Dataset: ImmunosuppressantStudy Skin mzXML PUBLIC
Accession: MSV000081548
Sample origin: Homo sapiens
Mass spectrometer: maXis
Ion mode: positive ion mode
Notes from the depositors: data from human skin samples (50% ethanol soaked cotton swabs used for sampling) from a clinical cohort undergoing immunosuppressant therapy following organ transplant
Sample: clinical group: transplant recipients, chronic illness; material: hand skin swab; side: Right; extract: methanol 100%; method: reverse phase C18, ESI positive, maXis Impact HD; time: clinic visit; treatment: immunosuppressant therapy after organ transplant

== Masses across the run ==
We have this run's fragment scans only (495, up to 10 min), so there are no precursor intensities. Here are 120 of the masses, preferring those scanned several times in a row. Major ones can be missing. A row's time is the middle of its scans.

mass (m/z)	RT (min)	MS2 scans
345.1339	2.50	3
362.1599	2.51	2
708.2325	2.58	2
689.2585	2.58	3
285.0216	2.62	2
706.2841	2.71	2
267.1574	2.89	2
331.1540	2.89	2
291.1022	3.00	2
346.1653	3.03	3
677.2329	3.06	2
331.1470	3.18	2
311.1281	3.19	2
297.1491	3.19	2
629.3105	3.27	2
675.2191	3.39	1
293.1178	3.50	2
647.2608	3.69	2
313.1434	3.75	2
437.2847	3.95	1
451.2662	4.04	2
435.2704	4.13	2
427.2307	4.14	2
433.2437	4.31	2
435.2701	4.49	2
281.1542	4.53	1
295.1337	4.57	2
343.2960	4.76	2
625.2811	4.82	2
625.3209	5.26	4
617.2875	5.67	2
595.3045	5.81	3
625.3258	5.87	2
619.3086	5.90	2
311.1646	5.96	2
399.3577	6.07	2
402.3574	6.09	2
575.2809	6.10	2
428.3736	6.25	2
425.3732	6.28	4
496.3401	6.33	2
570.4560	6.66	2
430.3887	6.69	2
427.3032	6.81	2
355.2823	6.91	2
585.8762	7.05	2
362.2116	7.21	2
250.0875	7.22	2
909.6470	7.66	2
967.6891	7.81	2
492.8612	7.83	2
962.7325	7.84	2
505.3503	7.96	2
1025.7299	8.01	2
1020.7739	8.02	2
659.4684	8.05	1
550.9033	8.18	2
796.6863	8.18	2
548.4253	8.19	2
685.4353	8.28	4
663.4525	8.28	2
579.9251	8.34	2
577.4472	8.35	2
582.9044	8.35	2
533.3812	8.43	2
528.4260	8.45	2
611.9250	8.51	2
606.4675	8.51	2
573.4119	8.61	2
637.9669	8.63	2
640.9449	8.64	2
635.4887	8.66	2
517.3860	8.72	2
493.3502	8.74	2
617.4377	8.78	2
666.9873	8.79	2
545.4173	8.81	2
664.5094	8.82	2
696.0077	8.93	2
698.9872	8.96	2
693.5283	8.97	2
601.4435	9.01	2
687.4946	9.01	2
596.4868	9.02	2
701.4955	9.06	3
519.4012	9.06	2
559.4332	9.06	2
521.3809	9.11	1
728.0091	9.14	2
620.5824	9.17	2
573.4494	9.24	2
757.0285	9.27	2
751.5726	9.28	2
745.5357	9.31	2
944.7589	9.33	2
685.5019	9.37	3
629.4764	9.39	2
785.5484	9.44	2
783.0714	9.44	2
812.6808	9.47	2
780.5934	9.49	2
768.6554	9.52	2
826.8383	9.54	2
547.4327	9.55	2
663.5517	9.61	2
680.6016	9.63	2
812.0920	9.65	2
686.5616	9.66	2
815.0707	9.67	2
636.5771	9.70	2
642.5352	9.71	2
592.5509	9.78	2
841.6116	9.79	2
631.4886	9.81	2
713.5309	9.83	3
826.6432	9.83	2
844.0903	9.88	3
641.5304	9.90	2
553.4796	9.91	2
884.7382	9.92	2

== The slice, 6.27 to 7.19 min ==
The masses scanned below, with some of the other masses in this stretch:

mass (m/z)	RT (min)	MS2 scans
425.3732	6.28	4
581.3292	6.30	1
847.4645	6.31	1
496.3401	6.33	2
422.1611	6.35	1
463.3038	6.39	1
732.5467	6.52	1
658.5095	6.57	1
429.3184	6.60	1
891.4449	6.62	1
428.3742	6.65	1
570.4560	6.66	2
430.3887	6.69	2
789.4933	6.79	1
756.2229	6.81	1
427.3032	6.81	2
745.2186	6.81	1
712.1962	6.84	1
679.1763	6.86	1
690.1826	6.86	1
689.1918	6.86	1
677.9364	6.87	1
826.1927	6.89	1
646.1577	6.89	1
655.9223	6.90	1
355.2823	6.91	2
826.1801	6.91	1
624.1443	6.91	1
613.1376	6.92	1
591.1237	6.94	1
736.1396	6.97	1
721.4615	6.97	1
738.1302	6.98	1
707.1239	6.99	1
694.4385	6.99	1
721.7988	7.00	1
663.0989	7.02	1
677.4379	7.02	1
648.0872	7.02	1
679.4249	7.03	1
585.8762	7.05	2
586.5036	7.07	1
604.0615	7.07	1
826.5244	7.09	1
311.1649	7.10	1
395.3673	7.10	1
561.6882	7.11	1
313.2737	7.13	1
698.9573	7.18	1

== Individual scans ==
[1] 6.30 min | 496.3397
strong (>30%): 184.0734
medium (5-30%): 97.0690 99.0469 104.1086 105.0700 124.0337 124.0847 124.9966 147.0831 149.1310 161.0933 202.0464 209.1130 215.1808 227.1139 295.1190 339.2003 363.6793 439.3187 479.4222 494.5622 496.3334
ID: Composition C24H51NO7P+; not identified further. Class: Glycerophospholipids.
Annotated peaks:
105.0700 = C8H9+
184.0734 = C5H15NO4P+
202.0464 = C4H13NO6P+
215.1808 = C16H23+
439.3187 = C22H48O6P+ (loss of C2H3NO)

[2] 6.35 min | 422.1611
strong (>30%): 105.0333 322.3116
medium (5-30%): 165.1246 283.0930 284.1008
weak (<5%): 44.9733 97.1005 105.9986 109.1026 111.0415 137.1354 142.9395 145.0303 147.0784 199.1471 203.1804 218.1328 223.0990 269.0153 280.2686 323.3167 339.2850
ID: C24H24NO6+; most likely C24H20O6 as [M+NH4]+. No structure assigned.
Possible structures for C24H20O6 [M+NH4]+ (probability):
Glyceryl tribenzoate, O=C(OCC(COC(=O)c1ccccc1)OC(=O)c1ccccc1)c1ccccc1, p=0.43
CC1=C(C)C(=O)C(COC(=O)c2ccccc2)=C(COC(=O)c2ccccc2)C1=O, p=0.04
3,3-dibenzoyloxypropyl benzoate, O=C(OCCC(OC(=O)c1ccccc1)OC(=O)c1ccccc1)c1ccccc1, p=0.03
none of these, p=0.50
Annotated peaks:
105.0333 = C7H5O+
199.1471 = C15H19+

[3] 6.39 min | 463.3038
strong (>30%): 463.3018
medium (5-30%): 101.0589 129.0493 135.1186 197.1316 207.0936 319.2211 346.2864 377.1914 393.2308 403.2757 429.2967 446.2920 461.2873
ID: Tentative composition C25H44NaO6+. This ion alone may not settle the call.

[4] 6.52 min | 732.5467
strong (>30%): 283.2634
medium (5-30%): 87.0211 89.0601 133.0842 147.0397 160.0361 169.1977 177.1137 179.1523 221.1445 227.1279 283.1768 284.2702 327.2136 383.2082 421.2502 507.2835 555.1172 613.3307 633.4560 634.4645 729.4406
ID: C36H78NO13+; most likely C36H74O13 as [M+NH4]+. No structure assigned.
Possible structures for C36H74O13 [M+NH4]+ (probability):
CCCCCCCCCCCCOCCOCCOCCOCCOCCOCCOCCOCCOCCOCCOCCOCCO, p=0.32
none of these, p=0.68
Annotated peaks:
89.0601 = C4H9O2+
227.1279 = C12H19O4+
283.1768 = C12H27O7+
283.2634 = C18H35O2+
383.2082 = C20H31O7+
633.4560 = C34H65O10+

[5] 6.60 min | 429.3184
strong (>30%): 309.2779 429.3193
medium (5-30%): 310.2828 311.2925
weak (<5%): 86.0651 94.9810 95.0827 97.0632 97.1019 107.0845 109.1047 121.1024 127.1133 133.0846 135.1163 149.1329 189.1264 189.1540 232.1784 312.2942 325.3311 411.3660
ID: Tentatively Laureth-5, CCCCCCCCCCCCOCCOCCOCCOCCOCCO or a related isomer (C22H46O6, [M+Na]+). Class: Organooxygen compounds. This ion alone may not settle the call.
Annotated peaks:
97.1019 = C7H13+
135.1163 = C10H15+
429.3193 = C22H46NaO6+ (precursor)

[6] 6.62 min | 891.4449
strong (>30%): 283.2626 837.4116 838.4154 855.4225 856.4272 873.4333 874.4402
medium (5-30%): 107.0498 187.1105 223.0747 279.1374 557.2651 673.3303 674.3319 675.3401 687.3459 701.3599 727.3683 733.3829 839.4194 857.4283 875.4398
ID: Precursor loses H2O to 873.4333, 2 H2O to 855.4225, 3 H2O to 837.4116. Small ions: 107.0498 C7H7O+.

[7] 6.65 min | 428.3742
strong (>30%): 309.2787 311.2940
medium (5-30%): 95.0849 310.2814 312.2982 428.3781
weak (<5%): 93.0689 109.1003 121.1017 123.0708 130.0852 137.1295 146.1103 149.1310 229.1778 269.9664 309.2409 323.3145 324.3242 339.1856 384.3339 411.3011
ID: C25H50NO4+; most likely C25H50NO4 as [M]+. No structure assigned. A better scan would help confirm this.
Possible structures for C25H50NO4 [M]+ (probability):
CCCCCCCCC=CCCCCCCCC(=O)OCC[N+](C)(CCO)CCO, p=0.47
none of these, p=0.53
Annotated peaks:
95.0849 = C7H11+
121.1017 = C9H13+
309.2787 = C20H37O2+
311.2940 = C20H39O2+
324.3242 = C21H42NO+
428.3781 = C25H50NO4+ (precursor)

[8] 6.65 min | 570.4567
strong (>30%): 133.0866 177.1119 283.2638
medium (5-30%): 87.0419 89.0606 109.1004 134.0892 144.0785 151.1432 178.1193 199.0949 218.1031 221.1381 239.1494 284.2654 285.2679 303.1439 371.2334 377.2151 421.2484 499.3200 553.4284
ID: Tentative composition C29H64NO9+. Class: Organooxygen compounds.
Possible structures for C29H60O9 [M+NH4]+ (probability):
CCCCCCCCCCCCCOCCOCCOCCOCCOCCOCCOCCOCCO, p=0.13
CC(C)CCCCCCCCCCOCCOCCOCCOCCOCCOCCOCCOCCO, p=0.04
none of these, p=0.83
Annotated peaks:
89.0606 = C4H9O2+
109.1004 = C8H13+
133.0866 = C6H13O3+
177.1119 = C8H17O4+
218.1031 = C9H16NO5+
221.1381 = C10H21O5+
239.1494 = C10H23O6+
283.2638 = C18H35O2+
553.4284 = C29H61O9+ (loss of NH3)

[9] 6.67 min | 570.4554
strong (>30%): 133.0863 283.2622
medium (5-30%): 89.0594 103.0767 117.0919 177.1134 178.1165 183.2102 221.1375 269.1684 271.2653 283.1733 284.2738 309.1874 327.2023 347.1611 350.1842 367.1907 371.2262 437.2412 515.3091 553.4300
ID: Tentative composition C29H64NO9+. Class: Organooxygen compounds.
Possible structures for C29H60O9 [M+NH4]+ (probability):
CCCCCCCCCCCCCOCCOCCOCCOCCOCCOCCOCCOCCO, p=0.11
CC(C)CCCCCCCCCCOCCOCCOCCOCCOCCOCCOCCOCCO, p=0.05
none of these, p=0.84
Annotated peaks:
89.0594 = C4H9O2+
117.0919 = C6H13O2+
133.0863 = C6H13O3+
183.2102 = C13H27+
221.1375 = C10H21O5+
283.2622 = C18H35O2+
327.2023 = C14H31O8+
371.2262 = C16H35O9+
553.4300 = C29H61O9+ (loss of NH3)

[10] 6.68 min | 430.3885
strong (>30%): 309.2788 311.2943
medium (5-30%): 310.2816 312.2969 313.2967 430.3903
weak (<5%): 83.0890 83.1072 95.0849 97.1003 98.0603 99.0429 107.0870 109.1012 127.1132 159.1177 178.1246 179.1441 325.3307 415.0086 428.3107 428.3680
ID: Tentatively bis(2-hydroxyethyl)-methyl-(2-octadecanoyloxyethyl)azanium, CCCCCCCCCCCCCCCCCC(=O)OCC[N+](C)(CCO)CCO or a related isomer (C25H52NO4, [M]+). A better scan would help confirm this.
Annotated peaks:
311.2943 = C20H39O2+
430.3903 = C25H52NO4+ (precursor)

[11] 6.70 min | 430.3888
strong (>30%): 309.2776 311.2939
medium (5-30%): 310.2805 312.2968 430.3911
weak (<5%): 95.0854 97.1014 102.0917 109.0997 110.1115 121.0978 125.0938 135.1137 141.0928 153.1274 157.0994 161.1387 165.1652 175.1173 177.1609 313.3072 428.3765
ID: Tentatively bis(2-hydroxyethyl)-methyl-(2-octadecanoyloxyethyl)azanium, CCCCCCCCCCCCCCCCCC(=O)OCC[N+](C)(CCO)CCO or a related isomer (C25H52NO4, [M]+). A better scan would help confirm this.
Annotated peaks:
311.2939 = C20H39O2+
430.3911 = C25H52NO4+ (precursor)

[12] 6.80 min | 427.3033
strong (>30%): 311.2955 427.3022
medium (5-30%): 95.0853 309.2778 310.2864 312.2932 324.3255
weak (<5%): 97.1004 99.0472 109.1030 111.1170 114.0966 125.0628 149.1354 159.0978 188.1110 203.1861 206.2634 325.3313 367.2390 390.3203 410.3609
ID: C22H44NaO6+; most likely C22H44O6 as [M+Na]+. No structure assigned. Class: Glycerolipids. This ion alone may not settle the call.
Annotated peaks:
95.0853 = C7H11+
311.2955 = C20H39O2+
427.3022 = C22H44NaO6+ (precursor)

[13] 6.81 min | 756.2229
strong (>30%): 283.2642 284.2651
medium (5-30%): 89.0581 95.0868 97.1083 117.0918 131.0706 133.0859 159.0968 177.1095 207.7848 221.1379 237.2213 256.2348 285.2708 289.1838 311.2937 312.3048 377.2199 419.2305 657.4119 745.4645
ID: Small ions: 131.0706 C6H11O3+, 117.0918 C6H13O2+.

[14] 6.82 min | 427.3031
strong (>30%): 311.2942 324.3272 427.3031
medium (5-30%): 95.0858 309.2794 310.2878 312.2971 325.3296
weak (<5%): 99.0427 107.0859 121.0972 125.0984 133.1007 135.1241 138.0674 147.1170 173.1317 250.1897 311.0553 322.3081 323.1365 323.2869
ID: C22H44NaO6+; most likely C22H44O6 as [M+Na]+. No structure assigned. Class: Glycerolipids. This ion alone may not settle the call.
Annotated peaks:
95.0858 = C7H11+
99.0427 = C3H8NaO2+
133.1007 = C10H13+
147.1170 = C11H15+
173.1317 = C13H17+
309.2794 = C20H37O2+
311.2942 = C20H39O2+
427.3031 = C22H44NaO6+ (precursor)

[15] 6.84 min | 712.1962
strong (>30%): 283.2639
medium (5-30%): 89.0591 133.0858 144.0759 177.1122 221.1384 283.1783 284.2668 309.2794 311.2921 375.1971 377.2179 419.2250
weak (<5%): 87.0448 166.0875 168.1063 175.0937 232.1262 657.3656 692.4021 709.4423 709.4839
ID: Small ions: 144.0759 C5H10N3O2+, 89.0591 C4H9O2+.

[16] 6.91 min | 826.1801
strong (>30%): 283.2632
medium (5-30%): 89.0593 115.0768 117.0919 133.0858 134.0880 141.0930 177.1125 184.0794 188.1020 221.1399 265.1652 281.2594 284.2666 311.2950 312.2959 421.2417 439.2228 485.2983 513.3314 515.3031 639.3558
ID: Small ions: 117.0919 C6H13O2+, 89.0593 C4H9O2+.

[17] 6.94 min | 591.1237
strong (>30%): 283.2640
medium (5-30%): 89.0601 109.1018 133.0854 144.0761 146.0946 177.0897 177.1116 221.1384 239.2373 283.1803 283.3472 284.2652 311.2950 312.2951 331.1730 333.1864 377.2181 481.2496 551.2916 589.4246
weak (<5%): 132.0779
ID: Small ions: 144.0761 C5H10N3O2+, 109.1018 C8H13+, 89.0601 C4H9O2+. Possible markers: 89.0601 (polyethylene glycol unit).

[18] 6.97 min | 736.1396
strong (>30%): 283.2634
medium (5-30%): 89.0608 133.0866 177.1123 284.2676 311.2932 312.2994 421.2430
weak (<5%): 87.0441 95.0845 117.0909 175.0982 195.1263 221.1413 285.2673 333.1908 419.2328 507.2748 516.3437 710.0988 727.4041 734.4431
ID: Small ions: 133.0866 C6H13O3+, 89.0608 C4H9O2+. Possible markers: 133.0866 (polyethylene glycol unit).

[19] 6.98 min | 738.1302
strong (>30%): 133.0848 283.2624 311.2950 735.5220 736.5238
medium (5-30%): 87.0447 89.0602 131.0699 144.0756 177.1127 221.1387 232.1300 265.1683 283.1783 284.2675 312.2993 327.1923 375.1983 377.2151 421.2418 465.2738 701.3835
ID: Small ions: 89.0602 C4H9O2+, 87.0447 C4H7O2+. Possible markers: 89.0602 (polyethylene glycol unit).

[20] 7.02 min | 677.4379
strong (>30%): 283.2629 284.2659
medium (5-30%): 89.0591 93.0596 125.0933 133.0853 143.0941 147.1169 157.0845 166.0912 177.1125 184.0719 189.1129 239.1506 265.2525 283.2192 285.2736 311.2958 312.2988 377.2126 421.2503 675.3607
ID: Small ions: 147.1169 C11H15+, 89.0591 C4H9O2+.

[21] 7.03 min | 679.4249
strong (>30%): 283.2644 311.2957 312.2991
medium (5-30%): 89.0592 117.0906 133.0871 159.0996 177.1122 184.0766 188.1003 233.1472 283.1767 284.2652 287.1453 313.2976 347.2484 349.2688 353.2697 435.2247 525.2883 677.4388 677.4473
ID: Tentative composition C34H63O13+.
Annotated peaks:
89.0592 = C4H9O2+
117.0906 = C6H13O2+
177.1122 = C8H17O4+
283.1767 = C12H27O7+
283.2644 = C18H35O2+
311.2957 = C20H39O2+
353.2697 = C21H37O4+
435.2247 = C20H35O10+
525.2883 = C24H45O12+

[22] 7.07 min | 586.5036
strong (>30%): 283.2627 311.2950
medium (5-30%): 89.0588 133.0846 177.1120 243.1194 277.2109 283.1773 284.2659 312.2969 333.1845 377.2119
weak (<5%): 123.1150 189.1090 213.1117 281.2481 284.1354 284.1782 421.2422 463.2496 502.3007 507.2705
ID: Tentative composition C34H68NO6+.
Annotated peaks:
283.2627 = C18H35O2+
311.2950 = C20H39O2+

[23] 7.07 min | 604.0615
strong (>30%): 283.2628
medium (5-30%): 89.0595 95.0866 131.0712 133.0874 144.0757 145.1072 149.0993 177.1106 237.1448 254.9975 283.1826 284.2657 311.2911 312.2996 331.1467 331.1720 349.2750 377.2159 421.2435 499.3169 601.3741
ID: Small ions: 131.0712 C6H11O3+, 89.0595 C4H9O2+.

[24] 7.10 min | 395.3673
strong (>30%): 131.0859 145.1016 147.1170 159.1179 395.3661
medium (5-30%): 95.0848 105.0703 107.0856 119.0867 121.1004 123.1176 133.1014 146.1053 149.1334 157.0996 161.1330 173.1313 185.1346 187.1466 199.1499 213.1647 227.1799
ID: Tentative composition C29H47+. Class: Steroids and steroid derivatives.
Possible structures (probability):
Ikshusterol, CCC(CCC(C)C1CCC2C3C(O)C=C4CC(O)CCC4(C)C3CCC12C)C(C)C as [M+H-2H2O]+, p=0.19
Stigmast-4-ene-3,6-diol, CCC(CCC(C)C1CCC2C3CC(O)C4=CC(O)CCC4(C)C3CCC12C)C(C)C as [M+H-2H2O]+, p=0.04
CCC(CCC(C)C1CCC2C3C=CC4=CC=CCC4(C)C3CCC12C)C(C)C as [M+H]+, p=0.04
none of these, p=0.73
Annotated peaks:
95.0848 = C7H11+
105.0703 = C8H9+
107.0856 = C8H11+
121.1004 = C9H13+
123.1176 = C9H15+
131.0859 = C10H11+
133.1014 = C10H13+
145.1016 = C11H13+
147.1170 = C11H15+
149.1334 = C11H17+
159.1179 = C12H15+
161.1330 = C12H17+
213.1647 = C16H21+
227.1799 = C17H23+
395.3661 = C29H47+ (precursor)

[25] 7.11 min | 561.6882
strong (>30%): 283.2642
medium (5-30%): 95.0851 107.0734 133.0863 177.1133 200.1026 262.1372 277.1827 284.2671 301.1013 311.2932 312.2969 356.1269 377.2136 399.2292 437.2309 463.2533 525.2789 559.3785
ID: Small ions: 133.0863 C6H13O3+, 95.0851 C7H11+. Possible markers: 133.0863 (polyethylene glycol unit).

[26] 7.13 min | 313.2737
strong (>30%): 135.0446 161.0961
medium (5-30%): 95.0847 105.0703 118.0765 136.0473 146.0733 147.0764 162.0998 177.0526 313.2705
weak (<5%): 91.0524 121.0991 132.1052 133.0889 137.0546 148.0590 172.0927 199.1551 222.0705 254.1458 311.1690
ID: Tentative composition C19H37O3+. A better scan would help confirm this.

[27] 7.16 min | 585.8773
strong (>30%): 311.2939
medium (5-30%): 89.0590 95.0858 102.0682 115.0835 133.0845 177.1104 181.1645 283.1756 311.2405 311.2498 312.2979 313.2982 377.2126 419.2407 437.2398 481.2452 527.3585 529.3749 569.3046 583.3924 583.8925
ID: Small ions: 95.0858 C7H11+, 89.0590 C4H9O2+.

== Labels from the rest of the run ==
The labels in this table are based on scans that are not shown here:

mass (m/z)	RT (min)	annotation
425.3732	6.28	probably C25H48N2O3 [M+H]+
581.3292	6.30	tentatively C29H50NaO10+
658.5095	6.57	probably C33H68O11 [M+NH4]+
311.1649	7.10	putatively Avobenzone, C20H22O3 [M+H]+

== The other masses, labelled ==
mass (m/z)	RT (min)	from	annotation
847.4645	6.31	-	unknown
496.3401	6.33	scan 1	C24H51NO7P+
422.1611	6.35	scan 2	probably C24H20O6 [M+NH4]+
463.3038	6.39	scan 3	tentatively C25H44NaO6+
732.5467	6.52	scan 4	probably C36H74O13 [M+NH4]+
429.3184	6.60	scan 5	tentatively Laureth-5 or an isomer, C22H46O6 [M+Na]+, usually a lab contaminant
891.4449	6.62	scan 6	unknown
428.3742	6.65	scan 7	probably C25H50NO4 [M]+
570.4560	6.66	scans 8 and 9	tentatively C29H64NO9+
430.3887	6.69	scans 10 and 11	tentatively bis(2-hydroxyethyl)-methyl-(2-octadecanoyloxyethyl)azanium or an isomer, C25H52NO4 [M]+, usually a lab contaminant
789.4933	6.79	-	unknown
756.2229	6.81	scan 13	unknown
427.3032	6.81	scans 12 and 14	probably C22H44O6 [M+Na]+
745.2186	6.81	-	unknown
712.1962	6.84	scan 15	unknown
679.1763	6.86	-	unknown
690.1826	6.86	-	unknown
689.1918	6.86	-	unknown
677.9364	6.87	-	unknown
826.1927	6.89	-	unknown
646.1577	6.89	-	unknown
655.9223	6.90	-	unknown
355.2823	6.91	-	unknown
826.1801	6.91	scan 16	unknown
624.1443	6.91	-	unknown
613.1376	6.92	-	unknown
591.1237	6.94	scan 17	unknown
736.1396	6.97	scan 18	unknown
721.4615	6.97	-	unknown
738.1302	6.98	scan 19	unknown
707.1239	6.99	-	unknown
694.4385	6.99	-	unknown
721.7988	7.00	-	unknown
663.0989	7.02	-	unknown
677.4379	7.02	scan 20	unknown
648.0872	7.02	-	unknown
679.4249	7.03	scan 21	tentatively C34H63O13+
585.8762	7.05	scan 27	unknown
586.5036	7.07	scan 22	tentatively C34H68NO6+
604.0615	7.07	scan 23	unknown
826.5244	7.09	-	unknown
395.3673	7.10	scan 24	tentatively C29H47+
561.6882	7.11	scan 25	unknown
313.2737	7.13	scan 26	tentatively C19H37O3+
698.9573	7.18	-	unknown